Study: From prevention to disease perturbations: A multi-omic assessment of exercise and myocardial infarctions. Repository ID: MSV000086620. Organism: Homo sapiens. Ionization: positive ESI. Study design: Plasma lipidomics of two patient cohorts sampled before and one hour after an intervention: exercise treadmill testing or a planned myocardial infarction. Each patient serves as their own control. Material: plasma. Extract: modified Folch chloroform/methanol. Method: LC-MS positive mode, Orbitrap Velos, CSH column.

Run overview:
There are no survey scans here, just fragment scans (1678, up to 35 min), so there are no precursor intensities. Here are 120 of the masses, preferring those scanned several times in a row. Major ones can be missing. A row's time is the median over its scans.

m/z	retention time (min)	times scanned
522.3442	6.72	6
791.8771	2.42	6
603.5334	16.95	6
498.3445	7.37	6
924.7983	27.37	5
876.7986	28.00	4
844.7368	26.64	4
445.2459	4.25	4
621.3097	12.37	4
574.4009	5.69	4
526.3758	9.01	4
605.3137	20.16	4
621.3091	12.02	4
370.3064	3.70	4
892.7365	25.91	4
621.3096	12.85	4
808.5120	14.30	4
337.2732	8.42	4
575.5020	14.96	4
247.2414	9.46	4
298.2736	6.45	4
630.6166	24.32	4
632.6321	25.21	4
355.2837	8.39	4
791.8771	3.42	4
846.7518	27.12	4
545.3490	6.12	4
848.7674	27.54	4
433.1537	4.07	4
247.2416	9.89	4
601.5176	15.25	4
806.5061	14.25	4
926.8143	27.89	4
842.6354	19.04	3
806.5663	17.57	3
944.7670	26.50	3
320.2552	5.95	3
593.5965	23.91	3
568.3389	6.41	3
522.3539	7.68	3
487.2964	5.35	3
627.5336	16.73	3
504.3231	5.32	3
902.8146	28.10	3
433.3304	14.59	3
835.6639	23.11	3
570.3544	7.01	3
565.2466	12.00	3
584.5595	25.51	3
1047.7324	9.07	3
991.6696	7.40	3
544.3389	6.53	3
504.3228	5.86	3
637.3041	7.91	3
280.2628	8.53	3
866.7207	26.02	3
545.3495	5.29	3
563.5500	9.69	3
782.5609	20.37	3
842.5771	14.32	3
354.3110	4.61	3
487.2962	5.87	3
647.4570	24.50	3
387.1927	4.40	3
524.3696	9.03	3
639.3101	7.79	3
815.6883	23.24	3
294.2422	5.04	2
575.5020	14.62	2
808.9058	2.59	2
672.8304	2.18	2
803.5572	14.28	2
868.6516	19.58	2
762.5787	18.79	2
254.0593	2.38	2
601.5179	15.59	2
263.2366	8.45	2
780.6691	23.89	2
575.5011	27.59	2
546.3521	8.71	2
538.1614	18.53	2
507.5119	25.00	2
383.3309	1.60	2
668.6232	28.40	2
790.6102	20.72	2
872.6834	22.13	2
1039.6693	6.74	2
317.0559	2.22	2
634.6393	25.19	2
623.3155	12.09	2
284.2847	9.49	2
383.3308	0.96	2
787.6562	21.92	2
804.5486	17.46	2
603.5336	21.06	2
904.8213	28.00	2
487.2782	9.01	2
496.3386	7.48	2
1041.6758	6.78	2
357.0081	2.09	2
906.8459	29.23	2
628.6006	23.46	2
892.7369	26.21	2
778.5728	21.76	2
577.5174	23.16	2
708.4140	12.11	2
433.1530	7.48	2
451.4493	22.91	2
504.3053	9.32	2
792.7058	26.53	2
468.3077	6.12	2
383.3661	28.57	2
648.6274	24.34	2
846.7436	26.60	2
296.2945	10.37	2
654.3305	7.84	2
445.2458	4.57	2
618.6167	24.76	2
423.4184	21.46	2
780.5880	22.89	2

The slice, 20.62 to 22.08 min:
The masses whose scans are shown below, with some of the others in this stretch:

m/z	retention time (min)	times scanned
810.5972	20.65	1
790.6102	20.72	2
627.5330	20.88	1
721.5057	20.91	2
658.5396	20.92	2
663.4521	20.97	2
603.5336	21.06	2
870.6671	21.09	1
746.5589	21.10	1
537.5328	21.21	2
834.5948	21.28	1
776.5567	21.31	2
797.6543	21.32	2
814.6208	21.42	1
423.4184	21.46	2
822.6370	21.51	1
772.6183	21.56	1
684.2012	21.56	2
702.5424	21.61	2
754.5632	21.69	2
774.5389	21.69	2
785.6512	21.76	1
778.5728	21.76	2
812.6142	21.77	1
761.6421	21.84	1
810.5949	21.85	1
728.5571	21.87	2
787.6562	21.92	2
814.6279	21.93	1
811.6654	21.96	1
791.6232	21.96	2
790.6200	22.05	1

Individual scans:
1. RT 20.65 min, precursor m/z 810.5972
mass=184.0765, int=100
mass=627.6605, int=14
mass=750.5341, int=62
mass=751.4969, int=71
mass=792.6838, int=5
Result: Best ion formula, uncertain: C46H85NO8P+. This scan alone may not settle the call. Some main peaks are unassigned, so the spectrum may be mixed.

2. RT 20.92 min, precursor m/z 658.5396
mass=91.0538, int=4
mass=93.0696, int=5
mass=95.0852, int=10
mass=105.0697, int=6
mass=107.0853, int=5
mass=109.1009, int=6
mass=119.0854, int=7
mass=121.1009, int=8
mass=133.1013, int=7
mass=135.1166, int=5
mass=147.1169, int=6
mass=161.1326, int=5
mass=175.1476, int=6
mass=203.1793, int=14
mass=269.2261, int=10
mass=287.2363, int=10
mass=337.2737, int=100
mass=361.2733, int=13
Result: Best ion formula, uncertain: C41H72NO5+.
Peak assignments:
- 361.2733 C23H37O3+
- 337.2737 C21H37O3+
- 287.2363 C20H31O+
- 269.2261 C20H29+
- 203.1793 C15H23+
- 175.1476 C13H19+
- 161.1326 C12H17+
- 147.1169 C11H15+
- 135.1166 C10H15+
- 133.1013 C10H13+
- 121.1009 C9H13+
- 119.0854 C9H11+
- 109.1009 C8H13+
- 107.0853 C8H11+
- 105.0697 C8H9+
- 95.0852 C7H11+
- 93.0696 C7H9+
- 91.0538 C7H7+

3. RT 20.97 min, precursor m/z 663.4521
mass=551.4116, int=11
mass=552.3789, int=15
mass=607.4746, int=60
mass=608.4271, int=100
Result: Ion formula C42H64O4P+; adduct and structure open. This scan alone may not settle the call.

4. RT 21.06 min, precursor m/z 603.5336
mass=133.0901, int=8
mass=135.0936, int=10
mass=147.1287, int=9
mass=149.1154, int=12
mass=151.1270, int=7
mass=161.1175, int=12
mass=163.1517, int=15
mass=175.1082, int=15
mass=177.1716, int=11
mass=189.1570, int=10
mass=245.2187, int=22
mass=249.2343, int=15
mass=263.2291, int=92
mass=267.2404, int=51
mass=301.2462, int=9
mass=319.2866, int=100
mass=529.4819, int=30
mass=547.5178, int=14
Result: Ion formula C39H71O4+; adduct and structure open. This scan alone may not settle the call.

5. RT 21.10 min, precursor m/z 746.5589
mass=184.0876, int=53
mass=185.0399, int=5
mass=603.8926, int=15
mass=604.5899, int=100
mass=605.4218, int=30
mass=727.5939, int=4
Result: Best ion formula, uncertain: C41H79NO8P+. The selected precursor is its M+2 isotope peak.

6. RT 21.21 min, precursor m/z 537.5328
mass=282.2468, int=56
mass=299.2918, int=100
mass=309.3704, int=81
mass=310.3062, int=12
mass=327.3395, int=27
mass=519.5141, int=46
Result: Best ion formula, uncertain: C34H69N2O2+. This scan alone may not settle the call.

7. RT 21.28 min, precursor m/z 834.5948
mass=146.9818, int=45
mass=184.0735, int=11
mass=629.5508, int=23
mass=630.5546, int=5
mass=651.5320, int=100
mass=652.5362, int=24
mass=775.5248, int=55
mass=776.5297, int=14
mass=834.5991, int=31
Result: Best ion formula, uncertain: C46H86NNaO8P+. Class: Glycerophospholipids.
Peak assignments:
- 834.5991 C46H86NNaO8P+ precursor
- 775.5248 C43H77NaO8P+ loss of C3H9N
- 146.9818 C2H5NaO4P+

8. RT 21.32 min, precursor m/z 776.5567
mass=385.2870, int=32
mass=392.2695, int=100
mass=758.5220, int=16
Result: Best ion formula, uncertain: C45H79NO7P+. This scan alone may not settle the call.
Peak assignments:
- 758.5220 C45H75O7P+•
- 385.2870 C22H42O3P+

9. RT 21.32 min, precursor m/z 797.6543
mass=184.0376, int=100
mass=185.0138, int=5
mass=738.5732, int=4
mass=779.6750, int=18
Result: [M+H]+ of SM 41:3;O2, C46H89N2O6P. This scan alone may not settle the call.
Peak assignments:
- 184.0376 C4H11NO5P+

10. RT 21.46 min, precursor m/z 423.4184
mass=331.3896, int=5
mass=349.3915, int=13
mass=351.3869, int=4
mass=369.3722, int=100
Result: Tentative formulas, best first: C28H55O2+ 0.13. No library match.

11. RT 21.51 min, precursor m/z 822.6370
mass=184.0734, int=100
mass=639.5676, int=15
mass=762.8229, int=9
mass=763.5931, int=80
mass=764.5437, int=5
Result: Level 3: PC O-40:5 | C48H88NO7P | [M+H]+.
Peak assignments:
- 184.0734 C5H15NO4P+

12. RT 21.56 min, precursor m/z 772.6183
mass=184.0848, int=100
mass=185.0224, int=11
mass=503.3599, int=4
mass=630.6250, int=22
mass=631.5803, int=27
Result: Best ion formula, uncertain: C44H87NO7P+. This scan alone may not settle the call.

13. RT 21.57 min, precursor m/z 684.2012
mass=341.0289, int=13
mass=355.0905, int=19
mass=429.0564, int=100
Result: Likely siloxane background ion. This scan alone may not settle the call.

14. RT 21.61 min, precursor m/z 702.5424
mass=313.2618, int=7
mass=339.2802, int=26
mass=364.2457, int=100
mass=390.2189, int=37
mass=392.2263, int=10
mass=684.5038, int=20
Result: Best ion formula, uncertain: C39H77NO7P+.

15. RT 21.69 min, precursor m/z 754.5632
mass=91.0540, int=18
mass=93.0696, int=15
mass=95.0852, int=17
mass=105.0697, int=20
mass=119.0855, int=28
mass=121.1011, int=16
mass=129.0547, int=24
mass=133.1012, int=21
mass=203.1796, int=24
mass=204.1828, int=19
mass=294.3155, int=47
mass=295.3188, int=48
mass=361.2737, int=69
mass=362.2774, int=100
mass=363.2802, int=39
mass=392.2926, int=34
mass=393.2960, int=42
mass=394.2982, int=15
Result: Small ions: 133.1012 C10H13+, 129.0547 C6H9O3+, 121.1011 C9H13+, 119.0855 C9H11+, 105.0697 C8H9+, 95.0852 C7H11+, 93.0696 C7H9+, 91.0540 C7H7+. Possible markers: 91.0540 (benzyl or tropylium). Formula: undetermined. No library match.

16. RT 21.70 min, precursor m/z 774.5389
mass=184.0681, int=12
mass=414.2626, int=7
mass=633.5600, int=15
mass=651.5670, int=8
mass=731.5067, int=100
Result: Best ion formula, uncertain: C43H78NNaO7P+. This scan alone may not settle the call. Some main peaks are unassigned, so the spectrum may be mixed.

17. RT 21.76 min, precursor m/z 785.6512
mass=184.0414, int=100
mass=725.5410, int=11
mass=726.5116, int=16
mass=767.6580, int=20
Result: Best ion formula, uncertain: C45H90N2O6P+. This scan alone may not settle the call.

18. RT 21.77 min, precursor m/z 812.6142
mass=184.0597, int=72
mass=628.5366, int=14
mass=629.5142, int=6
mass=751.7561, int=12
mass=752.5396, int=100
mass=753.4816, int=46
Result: Ion formula C46H87NO8P+; adduct and structure open. This scan alone may not settle the call.

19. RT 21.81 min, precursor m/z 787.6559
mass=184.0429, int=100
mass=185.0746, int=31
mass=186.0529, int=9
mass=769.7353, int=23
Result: Best ion formula, uncertain: C45H90N2O6P+. The selected precursor is its M+2 isotope peak.

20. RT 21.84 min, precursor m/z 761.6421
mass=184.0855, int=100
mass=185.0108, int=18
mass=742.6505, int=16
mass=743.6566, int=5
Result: Tentatively the lipid SM 38:1;O2 (C43H87N2O6P, [M+H]+). The selected precursor is its M+2 isotope peak.

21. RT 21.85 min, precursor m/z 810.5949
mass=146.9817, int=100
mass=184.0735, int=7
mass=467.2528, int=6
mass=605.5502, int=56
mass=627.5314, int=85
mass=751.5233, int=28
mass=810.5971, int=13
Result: Ion formula C44H86NNaO8P+; adduct and structure open. This scan alone may not settle the call.
Peak assignments:
- 810.5971 C44H86NNaO8P+ precursor
- 751.5233 C41H77NaO8P+ loss of C3H9N
- 627.5314 C39H72NaO4+
- 467.2528 C23H41NaO6P+
- 146.9817 C2H5NaO4P+

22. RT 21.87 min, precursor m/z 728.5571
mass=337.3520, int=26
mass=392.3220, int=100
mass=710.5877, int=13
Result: Best ion formula, uncertain: C41H79NO7P+.

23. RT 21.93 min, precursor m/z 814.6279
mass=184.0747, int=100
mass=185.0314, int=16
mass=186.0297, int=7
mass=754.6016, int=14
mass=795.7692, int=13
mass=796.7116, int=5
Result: Lipid: PC 38:2 (C46H88NO8P, [M+H]+).
Peak assignments:
- 185.0314 C7H7NO5+•
- 184.0747 C12H10NO+

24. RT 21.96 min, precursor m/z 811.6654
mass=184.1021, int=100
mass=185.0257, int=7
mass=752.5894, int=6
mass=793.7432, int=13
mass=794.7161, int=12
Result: Probably SM 42:3;O2, C47H91N2O6P, as [M+H]+. This scan alone may not settle the call.

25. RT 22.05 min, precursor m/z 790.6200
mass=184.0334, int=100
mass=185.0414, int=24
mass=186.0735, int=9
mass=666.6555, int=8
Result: Best ion formula, uncertain: C44H87NO8P+. The selected precursor is its M+2 isotope peak.

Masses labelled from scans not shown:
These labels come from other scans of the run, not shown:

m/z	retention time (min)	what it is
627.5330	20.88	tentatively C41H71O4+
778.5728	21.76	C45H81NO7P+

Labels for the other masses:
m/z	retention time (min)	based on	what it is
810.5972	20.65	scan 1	tentatively C46H85NO8P+ (the spectrum may be mixed)
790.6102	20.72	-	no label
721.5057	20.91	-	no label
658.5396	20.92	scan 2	tentatively C41H72NO5+
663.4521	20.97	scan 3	probably C42H64O4P+
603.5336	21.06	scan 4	probably C39H71O4+
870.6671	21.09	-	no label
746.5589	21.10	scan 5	perhaps an isotope peak of C41H79NO8P+
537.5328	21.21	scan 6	tentatively C34H69N2O2+
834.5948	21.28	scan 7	tentatively C46H86NNaO8P+
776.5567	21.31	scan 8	tentatively C45H79NO7P+
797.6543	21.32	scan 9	likely SM 41:3;O2, C46H89N2O6P [M+H]+
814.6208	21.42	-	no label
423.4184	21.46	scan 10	no label
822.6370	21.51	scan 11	PC O-40:5, C48H88NO7P [M+H]+
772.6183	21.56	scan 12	tentatively C44H87NO7P+
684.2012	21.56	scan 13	probably a siloxane background ion
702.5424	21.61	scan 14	tentatively C39H77NO7P+
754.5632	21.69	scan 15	no label
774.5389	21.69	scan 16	tentatively C43H78NNaO7P+ (the spectrum may be mixed)
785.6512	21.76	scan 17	tentatively C45H90N2O6P+
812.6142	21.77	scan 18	probably C46H87NO8P+
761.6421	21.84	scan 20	perhaps an isotope peak of C43H88N2O6P+
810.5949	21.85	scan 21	probably C44H86NNaO8P+
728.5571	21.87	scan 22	tentatively C41H79NO7P+
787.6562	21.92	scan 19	perhaps an isotope peak of C45H90N2O6P+
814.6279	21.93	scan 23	PC 38:2, C46H88NO8P [M+H]+
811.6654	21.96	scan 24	likely SM 42:3;O2, C47H91N2O6P [M+H]+
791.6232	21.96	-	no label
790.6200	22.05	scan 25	perhaps an isotope peak of C44H87NO8P+